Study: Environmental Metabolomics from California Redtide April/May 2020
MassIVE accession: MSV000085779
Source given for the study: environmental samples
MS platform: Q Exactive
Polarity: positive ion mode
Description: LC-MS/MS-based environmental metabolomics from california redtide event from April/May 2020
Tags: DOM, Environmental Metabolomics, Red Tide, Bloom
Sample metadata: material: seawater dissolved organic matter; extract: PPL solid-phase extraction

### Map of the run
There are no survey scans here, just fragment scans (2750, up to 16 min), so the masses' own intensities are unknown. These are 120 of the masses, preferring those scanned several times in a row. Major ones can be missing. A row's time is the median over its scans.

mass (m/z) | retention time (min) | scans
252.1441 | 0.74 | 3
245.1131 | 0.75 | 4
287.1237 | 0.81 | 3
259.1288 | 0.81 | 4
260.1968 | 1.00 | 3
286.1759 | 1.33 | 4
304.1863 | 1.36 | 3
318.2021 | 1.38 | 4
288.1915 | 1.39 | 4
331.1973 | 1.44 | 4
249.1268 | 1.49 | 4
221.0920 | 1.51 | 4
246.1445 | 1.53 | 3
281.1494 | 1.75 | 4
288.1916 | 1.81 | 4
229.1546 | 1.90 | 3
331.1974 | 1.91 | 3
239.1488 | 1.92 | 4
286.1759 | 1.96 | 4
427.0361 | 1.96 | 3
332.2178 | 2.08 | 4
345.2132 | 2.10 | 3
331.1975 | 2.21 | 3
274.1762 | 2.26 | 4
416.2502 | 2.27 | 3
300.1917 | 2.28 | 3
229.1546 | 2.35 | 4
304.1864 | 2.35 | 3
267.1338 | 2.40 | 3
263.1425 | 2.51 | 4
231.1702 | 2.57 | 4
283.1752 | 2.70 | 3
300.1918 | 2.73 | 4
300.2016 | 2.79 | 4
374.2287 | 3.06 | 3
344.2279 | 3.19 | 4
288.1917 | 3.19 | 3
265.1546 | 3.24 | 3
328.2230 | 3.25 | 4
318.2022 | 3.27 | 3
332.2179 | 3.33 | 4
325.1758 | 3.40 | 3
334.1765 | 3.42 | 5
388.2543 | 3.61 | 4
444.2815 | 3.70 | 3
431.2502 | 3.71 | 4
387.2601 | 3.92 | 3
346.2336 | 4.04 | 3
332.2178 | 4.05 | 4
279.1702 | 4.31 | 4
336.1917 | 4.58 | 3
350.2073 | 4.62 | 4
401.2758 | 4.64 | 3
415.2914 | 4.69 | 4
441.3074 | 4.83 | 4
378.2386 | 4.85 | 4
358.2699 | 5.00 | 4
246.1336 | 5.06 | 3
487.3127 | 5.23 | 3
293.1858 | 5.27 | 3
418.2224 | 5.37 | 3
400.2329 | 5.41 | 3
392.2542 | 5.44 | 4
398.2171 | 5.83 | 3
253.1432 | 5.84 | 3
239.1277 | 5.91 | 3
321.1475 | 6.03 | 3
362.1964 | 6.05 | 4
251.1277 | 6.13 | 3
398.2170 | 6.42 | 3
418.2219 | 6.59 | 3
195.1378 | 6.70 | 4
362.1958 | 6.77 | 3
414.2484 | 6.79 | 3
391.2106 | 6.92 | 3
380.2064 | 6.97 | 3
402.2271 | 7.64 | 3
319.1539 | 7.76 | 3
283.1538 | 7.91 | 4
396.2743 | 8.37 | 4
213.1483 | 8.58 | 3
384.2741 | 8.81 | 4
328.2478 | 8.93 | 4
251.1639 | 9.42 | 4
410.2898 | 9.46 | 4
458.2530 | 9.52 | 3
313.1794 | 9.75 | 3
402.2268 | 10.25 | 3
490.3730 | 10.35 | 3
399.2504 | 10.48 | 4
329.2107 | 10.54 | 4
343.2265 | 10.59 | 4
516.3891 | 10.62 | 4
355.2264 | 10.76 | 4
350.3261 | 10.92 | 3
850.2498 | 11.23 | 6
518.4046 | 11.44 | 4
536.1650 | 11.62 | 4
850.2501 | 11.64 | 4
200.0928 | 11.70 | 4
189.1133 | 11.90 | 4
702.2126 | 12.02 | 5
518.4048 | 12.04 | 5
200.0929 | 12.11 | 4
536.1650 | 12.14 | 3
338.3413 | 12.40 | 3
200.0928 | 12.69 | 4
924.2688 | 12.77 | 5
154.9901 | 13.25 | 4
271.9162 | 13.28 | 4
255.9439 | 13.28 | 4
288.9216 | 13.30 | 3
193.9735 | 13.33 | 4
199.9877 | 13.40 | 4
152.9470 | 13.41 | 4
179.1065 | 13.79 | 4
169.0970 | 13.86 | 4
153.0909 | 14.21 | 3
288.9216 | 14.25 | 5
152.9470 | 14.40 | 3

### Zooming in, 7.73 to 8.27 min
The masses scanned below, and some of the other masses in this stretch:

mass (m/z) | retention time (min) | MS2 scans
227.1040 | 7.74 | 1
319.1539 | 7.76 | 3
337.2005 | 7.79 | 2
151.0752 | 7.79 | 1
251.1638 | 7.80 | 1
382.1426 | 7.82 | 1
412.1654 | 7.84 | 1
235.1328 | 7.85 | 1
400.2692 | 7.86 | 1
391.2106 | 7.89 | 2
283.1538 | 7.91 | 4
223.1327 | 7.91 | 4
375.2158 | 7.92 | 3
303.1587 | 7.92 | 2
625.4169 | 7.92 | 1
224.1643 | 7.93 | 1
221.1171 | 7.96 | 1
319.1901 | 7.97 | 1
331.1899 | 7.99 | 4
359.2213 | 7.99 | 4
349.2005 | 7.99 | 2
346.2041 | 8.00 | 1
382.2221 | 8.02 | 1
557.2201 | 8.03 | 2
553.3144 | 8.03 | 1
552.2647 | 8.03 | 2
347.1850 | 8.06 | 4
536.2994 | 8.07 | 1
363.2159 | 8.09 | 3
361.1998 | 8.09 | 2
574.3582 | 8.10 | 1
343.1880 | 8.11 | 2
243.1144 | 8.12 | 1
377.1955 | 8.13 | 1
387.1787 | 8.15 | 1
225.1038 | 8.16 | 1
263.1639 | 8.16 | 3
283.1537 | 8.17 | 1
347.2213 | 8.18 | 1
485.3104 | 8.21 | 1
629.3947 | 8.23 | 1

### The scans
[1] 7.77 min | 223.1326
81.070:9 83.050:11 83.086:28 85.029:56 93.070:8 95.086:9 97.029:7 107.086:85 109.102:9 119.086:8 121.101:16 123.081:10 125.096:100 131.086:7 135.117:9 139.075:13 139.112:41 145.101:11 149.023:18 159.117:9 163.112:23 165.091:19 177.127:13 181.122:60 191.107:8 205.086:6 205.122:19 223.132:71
The ion is C13H19O3+.
Peak formulas, by exact mass: 223.132: precursor | 205.122: C13H17O2+ (loss of H2O) | 191.107: C12H15O2+ (loss of CH4O) | 181.122: C11H17O2+ (loss of C2H2O) | 177.127: C12H17O+ (loss of CH2O2) | 165.091: C10H13O2+ (loss of C3H6O) | 163.112: C11H15O+ (loss of C2H4O2) | 159.117: C12H15+ (loss of CH2O2 + H2O) | 145.101: C11H13+ (loss of C2H6O3) | 139.112: C9H15O+ (loss of C4H4O2) | 139.075: C8H11O2+ (loss of C5H8O) | 135.117: C10H15+ (loss of C3H4O3) | 131.086: C10H11+ (loss of C3H8O3) | 125.096: C8H13O+ (loss of C5H6O2) | 123.081: C8H11O+ | 119.086: C9H11+ | 109.102: C8H13+ | 107.086: C8H11+ | 97.029: C5H5O2+ | 95.086: C7H11+ | 93.070: C7H9+ | 85.029: C4H5O2+ | 83.086: C6H11+ | 83.050: C5H7O+ | 81.070: C6H9+

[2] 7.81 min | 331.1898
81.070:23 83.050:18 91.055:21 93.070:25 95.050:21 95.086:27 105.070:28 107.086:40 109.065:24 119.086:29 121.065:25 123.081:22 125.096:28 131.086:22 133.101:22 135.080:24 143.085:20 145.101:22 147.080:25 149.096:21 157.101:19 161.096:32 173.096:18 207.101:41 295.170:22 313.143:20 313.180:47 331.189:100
The ion is C20H27O4+.
Peak formulas, by exact mass: 331.189: precursor | 313.180: C20H25O3+ (loss of H2O) | 295.170: C20H23O2+ (loss of 2 H2O) | 173.096: C12H13O+ | 161.096: C11H13O+ | 157.101: C12H13+ | 149.096: C10H13O+ | 147.080: C10H11O+ | 145.101: C11H13+ | 143.085: C11H11+ | 135.080: C9H11O+ | 131.086: C10H11+ | 125.096: C8H13O+ | 123.081: C8H11O+ | 121.065: C8H9O+ | 119.086: C9H11+ | 109.065: C7H9O+ | 107.086: C8H11+ | 105.070: C8H9+ | 95.086: C7H11+ | 95.050: C6H7O+ | 93.070: C7H9+ | 91.055: C7H7+ | 83.050: C5H7O+ | 81.070: C6H9+

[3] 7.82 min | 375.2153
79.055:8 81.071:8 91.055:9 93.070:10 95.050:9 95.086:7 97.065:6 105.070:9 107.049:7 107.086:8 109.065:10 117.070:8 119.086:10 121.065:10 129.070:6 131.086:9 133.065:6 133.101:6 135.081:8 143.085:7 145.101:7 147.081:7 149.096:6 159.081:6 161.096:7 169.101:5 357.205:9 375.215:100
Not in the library, but it fragments like Bufarenogin (CC12CCC(O)CC1CCC1C2C(=O)C(O)C2(C)C(c3ccc(=O)oc3)CCC12O) offset by -42.0106 = -C2H2O. Formula C22H30O5, [M+H]+. The link is tentative.
Peak formulas, by exact mass: 375.215: precursor | 169.101: C13H13+ | 161.096: C11H13O+ | 159.081: C11H11O+ | 149.096: C10H13O+ | 147.081: C10H11O+ | 145.101: C11H13+ | 143.085: C11H11+ | 135.081: C9H11O+ | 133.065: C9H9O+ | 131.086: C10H11+ | 129.070: C10H9+ | 121.065: C8H9O+ | 119.086: C9H11+ | 117.070: C9H9+ | 109.065: C7H9O+ | 107.086: C8H11+ | 107.049: C7H7O+ | 105.070: C8H9+ | 95.086: C7H11+ | 95.050: C6H7O+ | 93.070: C7H9+ | 91.055: C7H7+ | 81.071: C6H9+ | 79.055: C6H7+

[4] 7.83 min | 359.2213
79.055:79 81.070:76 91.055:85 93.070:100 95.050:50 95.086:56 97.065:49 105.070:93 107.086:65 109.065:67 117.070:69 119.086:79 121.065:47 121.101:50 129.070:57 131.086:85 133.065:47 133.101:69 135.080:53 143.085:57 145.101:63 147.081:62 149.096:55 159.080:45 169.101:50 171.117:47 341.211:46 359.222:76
Ion C22H31O4+, likely [M+H]+ of C22H30O4; structure open.
Chance of each structure for C22H30O4 [M+H]+: Canrenoic acid, CC12CCC(=O)C=C1C=CC1C2CCC2(C)C1CCC2(O)CCC(=O)O, p=0.24 | 13-epi-13-J4-NeuroP, CCC1C(=O)C=CC1C=CC(O)CC=CCC=CCC=CCCC(=O)O, p=0.04 | other, p=0.72
Peak formulas, by exact mass: 359.222: precursor | 341.211: C22H29O3+ (loss of H2O) | 171.117: C13H15+ | 169.101: C13H13+ | 159.080: C11H11O+ | 149.096: C10H13O+ | 147.081: C10H11O+ | 145.101: C11H13+ | 143.085: C11H11+ | 135.080: C9H11O+ | 133.065: C9H9O+ | 131.086: C10H11+ | 129.070: C10H9+ | 121.065: C8H9O+ | 119.086: C9H11+ | 117.070: C9H9+ | 109.065: C7H9O+ | 107.086: C8H11+ | 105.070: C8H9+ | 97.065: C6H9O+ | 95.086: C7H11+ | 95.050: C6H7O+ | 93.070: C7H9+ | 91.055: C7H7+ | 81.070: C6H9+ | 79.055: C6H7+

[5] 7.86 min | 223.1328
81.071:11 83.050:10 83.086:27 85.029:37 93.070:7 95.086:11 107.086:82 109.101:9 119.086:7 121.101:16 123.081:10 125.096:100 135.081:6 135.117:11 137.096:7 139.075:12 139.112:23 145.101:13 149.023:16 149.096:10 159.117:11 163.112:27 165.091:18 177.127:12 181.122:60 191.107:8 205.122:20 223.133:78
The ion is C13H19O3+.
Peak formulas, by exact mass: 223.133: precursor | 205.122: C13H17O2+ (loss of H2O) | 191.107: C12H15O2+ (loss of CH4O) | 181.122: C11H17O2+ (loss of C2H2O) | 177.127: C12H17O+ (loss of CH2O2) | 165.091: C10H13O2+ (loss of C3H6O) | 163.112: C11H15O+ (loss of C2H4O2) | 159.117: C12H15+ (loss of CH2O2 + H2O) | 149.096: C10H13O+ (loss of C3H6O2) | 145.101: C11H13+ (loss of C2H6O3) | 139.112: C9H15O+ (loss of C4H4O2) | 139.075: C8H11O2+ (loss of C5H8O) | 137.096: C9H13O+ (loss of C4H6O2) | 135.117: C10H15+ (loss of C3H4O3) | 135.081: C9H11O+ (loss of C4H8O2) | 125.096: C8H13O+ (loss of C5H6O2) | 123.081: C8H11O+ | 119.086: C9H11+ | 109.101: C8H13+ | 107.086: C8H11+ | 95.086: C7H11+ | 93.070: C7H9+ | 85.029: C4H5O2+ | 83.086: C6H11+ | 83.050: C5H7O+ | 81.071: C6H9+

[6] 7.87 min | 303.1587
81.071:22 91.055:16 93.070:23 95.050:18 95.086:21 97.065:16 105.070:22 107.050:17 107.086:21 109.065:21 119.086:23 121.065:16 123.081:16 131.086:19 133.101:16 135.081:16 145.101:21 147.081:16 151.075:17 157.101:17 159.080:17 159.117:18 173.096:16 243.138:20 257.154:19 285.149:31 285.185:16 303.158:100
The ion is C18H23O4+.
Peak formulas, by exact mass: 303.158: precursor | 285.149: C18H21O3+ (loss of H2O) | 257.154: C17H21O2+ (loss of CH2O2) | 243.138: C16H19O2+ (loss of C2H4O2) | 173.096: C12H13O+ | 159.117: C12H15+ | 159.080: C11H11O+ | 157.101: C12H13+ | 151.075: C9H11O2+ | 147.081: C10H11O+ | 145.101: C11H13+ | 135.081: C9H11O+ | 131.086: C10H11+ | 123.081: C8H11O+ | 121.065: C8H9O+ | 119.086: C9H11+ | 109.065: C7H9O+ | 107.086: C8H11+ | 107.050: C7H7O+ | 105.070: C8H9+ | 97.065: C6H9O+ | 95.086: C7H11+ | 95.050: C6H7O+ | 93.070: C7H9+ | 91.055: C7H7+ | 81.071: C6H9+

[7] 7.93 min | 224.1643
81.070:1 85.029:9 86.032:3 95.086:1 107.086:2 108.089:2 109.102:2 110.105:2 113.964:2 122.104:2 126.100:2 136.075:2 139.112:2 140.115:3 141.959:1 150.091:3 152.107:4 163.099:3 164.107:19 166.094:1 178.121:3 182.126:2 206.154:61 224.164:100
The ion is C13H22NO2+.
Peak formulas, by exact mass: 224.164: precursor | 206.154: C13H20NO+ (loss of H2O) | 164.107: C10H14NO+ (loss of C3H8O) | 152.107: C9H14NO+ (loss of C4H8O) | 150.091: C9H12NO+ (loss of C4H10O) | 85.029: C4H5O2+

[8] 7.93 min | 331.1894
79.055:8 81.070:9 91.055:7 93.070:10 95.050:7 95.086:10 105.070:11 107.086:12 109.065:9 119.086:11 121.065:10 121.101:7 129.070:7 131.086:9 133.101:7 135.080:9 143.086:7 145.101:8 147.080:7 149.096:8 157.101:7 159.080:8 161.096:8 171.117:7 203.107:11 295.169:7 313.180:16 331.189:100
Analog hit: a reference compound | CCCCC=CC=CC1=C(C=CCCCCC(=O)O)CCC1=O | [M+H]+ | delta +13.9793 | +O -H2. That gives C20H26O4 ([M+H]+). The scaffold is a hypothesis.
Peak formulas, by exact mass: 331.189: precursor | 313.180: C20H25O3+ (loss of H2O) | 295.169: C20H23O2+ (loss of 2 H2O) | 203.107: C13H15O2+ | 171.117: C13H15+ | 161.096: C11H13O+ | 159.080: C11H11O+ | 157.101: C12H13+ | 147.080: C10H11O+ | 145.101: C11H13+ | 143.086: C11H11+ | 135.080: C9H11O+ | 131.086: C10H11+ | 129.070: C10H9+ | 121.065: C8H9O+ | 119.086: C9H11+ | 109.065: C7H9O+ | 105.070: C8H9+ | 95.086: C7H11+ | 95.050: C6H7O+ | 93.070: C7H9+ | 91.055: C7H7+ | 81.070: C6H9+ | 79.055: C6H7+

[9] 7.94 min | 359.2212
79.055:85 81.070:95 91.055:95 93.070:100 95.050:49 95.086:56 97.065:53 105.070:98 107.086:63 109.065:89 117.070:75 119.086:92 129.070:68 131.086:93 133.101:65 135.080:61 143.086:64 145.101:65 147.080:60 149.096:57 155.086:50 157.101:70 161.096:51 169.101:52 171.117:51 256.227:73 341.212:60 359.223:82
Ion C22H31O4+, likely [M+H]+ of C22H30O4; structure open.
Chance of each structure for C22H30O4 [M+H]+: Canrenoic acid, CC12CCC(=O)C=C1C=CC1C2CCC2(C)C1CCC2(O)CCC(=O)O, p=0.24 | 13-epi-13-J4-NeuroP, CCC1C(=O)C=CC1C=CC(O)CC=CCC=CCC=CCCC(=O)O, p=0.04 | other, p=0.72
Peak formulas, by exact mass: 359.223: precursor | 341.212: C22H29O3+ (loss of H2O) | 171.117: C13H15+ | 169.101: C13H13+ | 161.096: C11H13O+ | 157.101: C12H13+ | 155.086: C12H11+ | 149.096: C10H13O+ | 147.080: C10H11O+ | 145.101: C11H13+ | 143.086: C11H11+ | 135.080: C9H11O+ | 131.086: C10H11+ | 129.070: C10H9+ | 119.086: C9H11+ | 117.070: C9H9+ | 109.065: C7H9O+ | 107.086: C8H11+ | 105.070: C8H9+ | 97.065: C6H9O+ | 95.086: C7H11+ | 95.050: C6H7O+ | 93.070: C7H9+ | 91.055: C7H7+ | 81.070: C6H9+ | 79.055: C6H7+

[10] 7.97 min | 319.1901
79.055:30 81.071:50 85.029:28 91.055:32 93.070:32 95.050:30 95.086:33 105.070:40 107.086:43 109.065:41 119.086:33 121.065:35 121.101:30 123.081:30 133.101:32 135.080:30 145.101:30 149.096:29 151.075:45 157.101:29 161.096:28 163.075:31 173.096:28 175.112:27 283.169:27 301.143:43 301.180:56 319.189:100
The ion is C19H27O4+.
Peak formulas, by exact mass: 319.189: precursor | 301.180: C19H25O3+ (loss of H2O) | 283.169: C19H23O2+ (loss of 2 H2O) | 175.112: C12H15O+ | 173.096: C12H13O+ | 163.075: C10H11O2+ | 161.096: C11H13O+ | 157.101: C12H13+ | 151.075: C9H11O2+ | 149.096: C10H13O+ | 145.101: C11H13+ | 135.080: C9H11O+ | 123.081: C8H11O+ | 121.065: C8H9O+ | 119.086: C9H11+ | 109.065: C7H9O+ | 107.086: C8H11+ | 105.070: C8H9+ | 95.086: C7H11+ | 95.050: C6H7O+ | 93.070: C7H9+ | 91.055: C7H7+ | 85.029: C4H5O2+ | 81.071: C6H9+ | 79.055: C6H7+

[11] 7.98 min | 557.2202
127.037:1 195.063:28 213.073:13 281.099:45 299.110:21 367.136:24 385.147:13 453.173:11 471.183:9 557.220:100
Likely CC(O)CC(=O)OC(C)CC(=O)OC(C)CC(=O)OC(C)CC(=O)OC(C)CC(=O)OC(C)CC(=O)O (C24H38O13, [M+Na]+).
Chance of each structure for C24H38O13 [M+Na]+: CC(O)CC(=O)OC(C)CC(=O)OC(C)CC(=O)OC(C)CC(=O)OC(C)CC(=O)OC(C)CC(=O)O, p=0.79 | other, p=0.21
Peak formulas, by exact mass: 557.220: precursor | 471.183: C20H32NaO11+ (loss of C4H6O2) | 453.173: C20H30NaO10+ | 385.147: C16H26NaO9+ | 367.136: C16H24NaO8+ | 299.110: C12H20NaO7+ | 281.099: C12H18NaO6+ | 213.073: C8H14NaO5+ | 195.063: C8H12NaO4+

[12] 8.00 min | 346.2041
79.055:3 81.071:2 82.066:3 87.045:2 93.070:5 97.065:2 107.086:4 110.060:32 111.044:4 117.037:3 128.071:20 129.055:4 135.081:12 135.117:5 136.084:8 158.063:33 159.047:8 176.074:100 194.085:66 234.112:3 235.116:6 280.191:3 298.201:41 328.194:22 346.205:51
Ion formula probably C17H32NO4S+.
Peak formulas, by exact mass: 346.205: precursor | 328.194: C17H30NO3S+ (loss of H2O) | 298.201: C16H28NO4+ (loss of CH4S) | 235.116: C14H19OS+ | 194.085: C7H16NO3S+ | 176.074: C7H14NO2S+ | 159.047: C7H11O2S+ | 158.063: C7H12NOS+ | 135.117: C10H15+ | 135.081: C9H11O+ | 128.071: C6H10NO2+ | 110.060: C6H8NO+ | 107.086: C8H11+ | 93.070: C7H9+

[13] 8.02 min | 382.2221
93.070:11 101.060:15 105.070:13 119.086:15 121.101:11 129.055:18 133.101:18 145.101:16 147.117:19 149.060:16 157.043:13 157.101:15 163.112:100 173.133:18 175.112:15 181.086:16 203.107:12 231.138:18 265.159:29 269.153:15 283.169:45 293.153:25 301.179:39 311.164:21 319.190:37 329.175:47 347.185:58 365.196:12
Ion C20H32NO6+, likely [M+NH4]+ of C20H28O6; structure open.
Peak formulas, by exact mass: 365.196: C20H29O6+ (loss of NH3) | 347.185: C20H27O5+ (loss of H2O + NH3) | 329.175: C20H25O4+ (loss of 2 H2O + NH3) | 319.190: C19H27O4+ (loss of CH5NO2) | 311.164: C20H23O3+ | 301.179: C19H25O3+ | 293.153: C20H21O2+ | 283.169: C19H23O2+ | 269.153: C18H21O2+ | 265.159: C19H21O+ | 231.138: C15H19O2+ | 203.107: C13H15O2+ | 181.086: C10H13O3+ | 175.112: C12H15O+ | 173.133: C13H17+ | 163.112: C11H15O+ | 157.101: C12H13+ | 149.060: C9H9O2+ | 147.117: C11H15+ | 145.101: C11H13+ | 129.055: C6H9O3+ | 119.086: C9H11+ | 105.070: C8H9+ | 101.060: C5H9O2+ | 93.070: C7H9+

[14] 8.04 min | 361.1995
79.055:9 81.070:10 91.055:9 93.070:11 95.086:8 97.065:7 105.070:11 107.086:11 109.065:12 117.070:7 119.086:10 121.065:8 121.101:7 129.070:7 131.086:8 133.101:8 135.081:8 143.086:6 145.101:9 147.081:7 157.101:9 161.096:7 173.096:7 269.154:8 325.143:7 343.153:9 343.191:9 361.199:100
Level 3: C21H28O5 | [M+H]+ | Cortisone or isomer | CC12CCC(=O)C=C1CCC1C2C(=O)CC2(C)C1CCC2(O)C(=O)CO.
Peak formulas, by exact mass: 361.199: precursor | 269.154: C18H21O2+ (loss of C3H8O3) | 173.096: C12H13O+ | 161.096: C11H13O+ | 157.101: C12H13+ | 147.081: C10H11O+ | 145.101: C11H13+ | 143.086: C11H11+ | 135.081: C9H11O+ | 131.086: C10H11+ | 129.070: C10H9+ | 121.065: C8H9O+ | 119.086: C9H11+ | 117.070: C9H9+ | 109.065: C7H9O+ | 107.086: C8H11+ | 105.070: C8H9+ | 97.065: C6H9O+ | 95.086: C7H11+ | 93.070: C7H9+ | 91.055: C7H7+ | 81.070: C6H9+ | 79.055: C6H7+

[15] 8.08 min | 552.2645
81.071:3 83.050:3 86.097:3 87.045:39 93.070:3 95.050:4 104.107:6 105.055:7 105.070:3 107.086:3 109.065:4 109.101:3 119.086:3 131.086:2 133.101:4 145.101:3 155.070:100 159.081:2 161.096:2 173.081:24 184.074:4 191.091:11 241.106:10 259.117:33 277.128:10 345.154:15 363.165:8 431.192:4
Elutes with scan 11, and together they fit one molecule, C24H38O13, as [M+Na]+ there and [M+NH4]+ here. That would make the ion C24H42NO13+.
Peak formulas, by exact mass: 431.192: C20H31O10+ | 363.165: C16H27O9+ | 345.154: C16H25O8+ | 277.128: C12H21O7+ | 259.117: C12H19O6+ | 241.106: C12H17O5+ | 191.091: C8H15O5+ | 173.081: C8H13O4+ | 155.070: C8H11O3+ | 109.065: C7H9O+ | 105.055: C4H9O3+ | 87.045: C4H7O2+

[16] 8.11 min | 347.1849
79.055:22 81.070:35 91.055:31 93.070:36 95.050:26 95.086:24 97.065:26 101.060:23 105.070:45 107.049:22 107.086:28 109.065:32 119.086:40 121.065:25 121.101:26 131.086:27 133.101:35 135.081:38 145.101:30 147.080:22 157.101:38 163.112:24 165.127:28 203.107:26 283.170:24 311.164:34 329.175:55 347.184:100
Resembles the [M+H]+ spectrum of 5-[2-(furan-3-yl)ethyl]-8a-(hydroxymethyl)-5,6-dimethyl-3,4,4a,6,7,8-hexahydronaphthalene-1-carboxylic acid (CC1CCC2(CO)C(C(=O)O)=CCCC2C1(C)CCc1ccoc1, m/z 333.2060); the precursor differs by +O -H2. That gives C20H26O5 ([M+H]+). The formula is firmer than the structure.
Peak formulas, by exact mass: 347.184: precursor | 329.175: C20H25O4+ (loss of H2O) | 311.164: C20H23O3+ (loss of 2 H2O) | 283.170: C19H23O2+ (loss of CH2O2 + H2O) | 163.112: C11H15O+ | 157.101: C12H13+ | 147.080: C10H11O+ | 145.101: C11H13+ | 135.081: C9H11O+ | 131.086: C10H11+ | 121.065: C8H9O+ | 119.086: C9H11+ | 109.065: C7H9O+ | 107.086: C8H11+ | 107.049: C7H7O+ | 105.070: C8H9+ | 95.086: C7H11+ | 95.050: C6H7O+ | 93.070: C7H9+ | 91.055: C7H7+ | 81.070: C6H9+ | 79.055: C6H7+

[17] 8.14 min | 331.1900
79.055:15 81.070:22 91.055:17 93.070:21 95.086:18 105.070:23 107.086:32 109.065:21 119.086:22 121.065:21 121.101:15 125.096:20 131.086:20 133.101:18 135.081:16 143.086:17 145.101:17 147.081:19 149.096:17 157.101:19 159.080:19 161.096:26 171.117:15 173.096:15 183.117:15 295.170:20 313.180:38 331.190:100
The ion is C20H27O4+.
Peak formulas, by exact mass: 331.190: precursor | 313.180: C20H25O3+ (loss of H2O) | 295.170: C20H23O2+ (loss of 2 H2O) | 183.117: C14H15+ | 173.096: C12H13O+ | 171.117: C13H15+ | 161.096: C11H13O+ | 159.080: C11H11O+ | 157.101: C12H13+ | 149.096: C10H13O+ | 147.081: C10H11O+ | 145.101: C11H13+ | 143.086: C11H11+ | 135.081: C9H11O+ | 131.086: C10H11+ | 125.096: C8H13O+ | 121.065: C8H9O+ | 119.086: C9H11+ | 109.065: C7H9O+ | 107.086: C8H11+ | 105.070: C8H9+ | 95.086: C7H11+ | 93.070: C7H9+ | 91.055: C7H7+ | 81.070: C6H9+ | 79.055: C6H7+

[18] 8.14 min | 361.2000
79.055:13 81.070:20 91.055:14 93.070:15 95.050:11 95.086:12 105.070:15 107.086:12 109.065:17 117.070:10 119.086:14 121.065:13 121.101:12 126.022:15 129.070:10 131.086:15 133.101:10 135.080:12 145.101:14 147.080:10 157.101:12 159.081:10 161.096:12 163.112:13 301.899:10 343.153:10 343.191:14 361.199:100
The ion is C21H29O5+.
Peak formulas, by exact mass: 361.199: precursor | 343.191: C21H27O4+ (loss of H2O) | 163.112: C11H15O+ | 161.096: C11H13O+ | 159.081: C11H11O+ | 157.101: C12H13+ | 147.080: C10H11O+ | 145.101: C11H13+ | 135.080: C9H11O+ | 131.086: C10H11+ | 129.070: C10H9+ | 121.065: C8H9O+ | 119.086: C9H11+ | 117.070: C9H9+ | 109.065: C7H9O+ | 107.086: C8H11+ | 105.070: C8H9+ | 95.086: C7H11+ | 95.050: C6H7O+ | 93.070: C7H9+ | 91.055: C7H7+ | 81.070: C6H9+ | 79.055: C6H7+

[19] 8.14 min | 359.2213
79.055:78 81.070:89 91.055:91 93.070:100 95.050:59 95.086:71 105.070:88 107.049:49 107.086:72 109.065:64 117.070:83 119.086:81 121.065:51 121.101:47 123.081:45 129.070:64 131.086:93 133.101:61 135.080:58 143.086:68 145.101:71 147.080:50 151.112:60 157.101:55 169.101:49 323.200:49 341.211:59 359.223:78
Ion C22H31O4+, likely [M+H]+ of C22H30O4; structure open.
Chance of each structure for C22H30O4 [M+H]+: Canrenoic acid, CC12CCC(=O)C=C1C=CC1C2CCC2(C)C1CCC2(O)CCC(=O)O, p=0.24 | 13-epi-13-J4-NeuroP, CCC1C(=O)C=CC1C=CC(O)CC=CCC=CCC=CCCC(=O)O, p=0.04 | other, p=0.72
Peak formulas, by exact mass: 359.223: precursor | 341.211: C22H29O3+ (loss of H2O) | 323.200: C22H27O2+ (loss of 2 H2O) | 169.101: C13H13+ | 157.101: C12H13+ | 151.112: C10H15O+ | 147.080: C10H11O+ | 145.101: C11H13+ | 143.086: C11H11+ | 135.080: C9H11O+ | 131.086: C10H11+ | 129.070: C10H9+ | 123.081: C8H11O+ | 121.065: C8H9O+ | 119.086: C9H11+ | 117.070: C9H9+ | 109.065: C7H9O+ | 107.086: C8H11+ | 107.049: C7H7O+ | 105.070: C8H9+ | 95.086: C7H11+ | 95.050: C6H7O+ | 93.070: C7H9+ | 91.055: C7H7+ | 81.070: C6H9+ | 79.055: C6H7+

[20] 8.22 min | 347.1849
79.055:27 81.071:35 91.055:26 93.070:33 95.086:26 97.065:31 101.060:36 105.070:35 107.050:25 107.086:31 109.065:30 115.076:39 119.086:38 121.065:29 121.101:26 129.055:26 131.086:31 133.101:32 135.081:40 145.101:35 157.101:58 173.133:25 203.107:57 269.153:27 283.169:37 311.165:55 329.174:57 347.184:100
The ion is C20H27O5+.
Peak formulas, by exact mass: 347.184: precursor | 329.174: C20H25O4+ (loss of H2O) | 311.165: C20H23O3+ (loss of 2 H2O) | 283.169: C19H23O2+ (loss of CH2O2 + H2O) | 269.153: C18H21O2+ (loss of C2H6O3) | 203.107: C13H15O2+ | 173.133: C13H17+ | 157.101: C12H13+ | 145.101: C11H13+ | 135.081: C9H11O+ | 131.086: C10H11+ | 129.055: C6H9O3+ | 121.065: C8H9O+ | 119.086: C9H11+ | 115.076: C6H11O2+ | 109.065: C7H9O+ | 107.086: C8H11+ | 107.050: C7H7O+ | 105.070: C8H9+ | 101.060: C5H9O2+ | 97.065: C6H9O+ | 95.086: C7H11+ | 93.070: C7H9+ | 91.055: C7H7+ | 81.071: C6H9+ | 79.055: C6H7+

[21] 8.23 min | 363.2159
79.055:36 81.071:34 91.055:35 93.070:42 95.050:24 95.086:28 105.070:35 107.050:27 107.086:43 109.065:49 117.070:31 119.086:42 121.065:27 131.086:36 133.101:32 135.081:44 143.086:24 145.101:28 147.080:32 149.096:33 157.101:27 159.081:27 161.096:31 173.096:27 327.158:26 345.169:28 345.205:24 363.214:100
Tentative: Hydrocortisone (C21H30O5, [M+H]+), CC12CCC(=O)C=C1CCC1C2C(O)CC2(C)C1CCC2(O)C(=O)CO, or a close isomer.
Peak formulas, by exact mass: 363.214: precursor | 173.096: C12H13O+ | 161.096: C11H13O+ | 159.081: C11H11O+ | 157.101: C12H13+ | 147.080: C10H11O+ | 145.101: C11H13+ | 143.086: C11H11+ | 135.081: C9H11O+ | 131.086: C10H11+ | 121.065: C8H9O+ | 119.086: C9H11+ | 117.070: C9H9+ | 109.065: C7H9O+ | 107.086: C8H11+ | 107.050: C7H7O+ | 105.070: C8H9+ | 95.086: C7H11+ | 95.050: C6H7O+ | 93.070: C7H9+ | 91.055: C7H7+ | 81.071: C6H9+ | 79.055: C6H7+

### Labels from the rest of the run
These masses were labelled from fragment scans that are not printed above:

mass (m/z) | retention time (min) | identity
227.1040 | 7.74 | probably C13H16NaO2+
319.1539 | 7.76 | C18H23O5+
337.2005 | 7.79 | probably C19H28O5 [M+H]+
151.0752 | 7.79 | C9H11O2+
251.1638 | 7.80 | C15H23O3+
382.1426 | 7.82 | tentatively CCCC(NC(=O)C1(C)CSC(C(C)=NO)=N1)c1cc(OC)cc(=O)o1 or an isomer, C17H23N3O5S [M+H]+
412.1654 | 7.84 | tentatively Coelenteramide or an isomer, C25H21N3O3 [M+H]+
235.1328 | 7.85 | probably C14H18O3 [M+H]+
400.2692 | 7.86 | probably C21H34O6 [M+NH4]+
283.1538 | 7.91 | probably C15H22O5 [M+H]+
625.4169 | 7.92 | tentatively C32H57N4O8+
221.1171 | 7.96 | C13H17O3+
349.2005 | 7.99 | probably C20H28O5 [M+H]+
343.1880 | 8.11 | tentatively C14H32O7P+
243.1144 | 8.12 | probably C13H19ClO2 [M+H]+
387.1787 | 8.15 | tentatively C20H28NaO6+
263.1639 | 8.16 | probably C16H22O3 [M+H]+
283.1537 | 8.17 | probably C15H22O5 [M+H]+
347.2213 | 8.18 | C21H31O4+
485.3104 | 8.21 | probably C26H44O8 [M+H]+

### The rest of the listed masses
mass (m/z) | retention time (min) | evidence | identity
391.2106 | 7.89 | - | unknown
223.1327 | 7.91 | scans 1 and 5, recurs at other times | C13H19O3+ (perhaps background, or a peak's tail)
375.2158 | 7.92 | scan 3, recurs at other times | probably C22H30O5 [M+H]+ (perhaps background, or a peak's tail)
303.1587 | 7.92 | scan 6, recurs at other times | C18H23O4+ (perhaps background, or a peak's tail)
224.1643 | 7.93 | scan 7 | C13H22NO2+
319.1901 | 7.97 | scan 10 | C19H27O4+
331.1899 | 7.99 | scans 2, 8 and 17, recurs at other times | probably C20H26O4 [M+H]+ (perhaps background, or a peak's tail)
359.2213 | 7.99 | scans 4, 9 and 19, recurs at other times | probably C22H30O4 [M+H]+ (perhaps background, or a peak's tail)
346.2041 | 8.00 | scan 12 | tentatively C17H32NO4S+
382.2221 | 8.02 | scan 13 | probably C20H28O6 [M+NH4]+
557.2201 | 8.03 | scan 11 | likely CC(O)CC(=O)OC(C)CC(=O)OC(C)CC(=O)OC(C)CC(=O)OC(C)CC(=O)OC(C)CC(=O)O, C24H38O13 [M+Na]+, usually a lab contaminant
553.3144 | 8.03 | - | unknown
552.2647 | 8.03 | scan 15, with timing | probably [M+NH4]+ of the molecule that gives 557.2201 (C24H38O13), usually a lab contaminant
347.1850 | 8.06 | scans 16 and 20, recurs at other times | probably C20H26O5 [M+H]+ (perhaps background, or a peak's tail)
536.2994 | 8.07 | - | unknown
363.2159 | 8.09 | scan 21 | tentatively Hydrocortisone or an isomer, C21H30O5 [M+H]+
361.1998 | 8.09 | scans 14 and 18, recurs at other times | tentatively Cortisone or an isomer, C21H28O5 [M+H]+ (perhaps background, or a peak's tail)
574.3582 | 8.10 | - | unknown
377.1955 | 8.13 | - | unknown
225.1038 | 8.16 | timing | probably [M+H-H2O]+ of the molecule that gives 243.1144 (C13H19ClO2)
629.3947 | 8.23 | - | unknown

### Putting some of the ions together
- At 8.03 min, 2 masses probably come from one molecule, likely CC(O)CC(=O)OC(C)CC(=O)OC(C)CC(=O)OC(C)CC(=O)OC(C)CC(=O)OC(C)CC(=O)O (C24H38O13), usually a lab contaminant: 557.2201 [M+Na]+ and 552.2647 [M+NH4]+.
- At 8.12 min, 2 masses probably come from one molecule, C13H19ClO2: 243.1144 [M+H]+ and 225.1038 [M+H-H2O]+.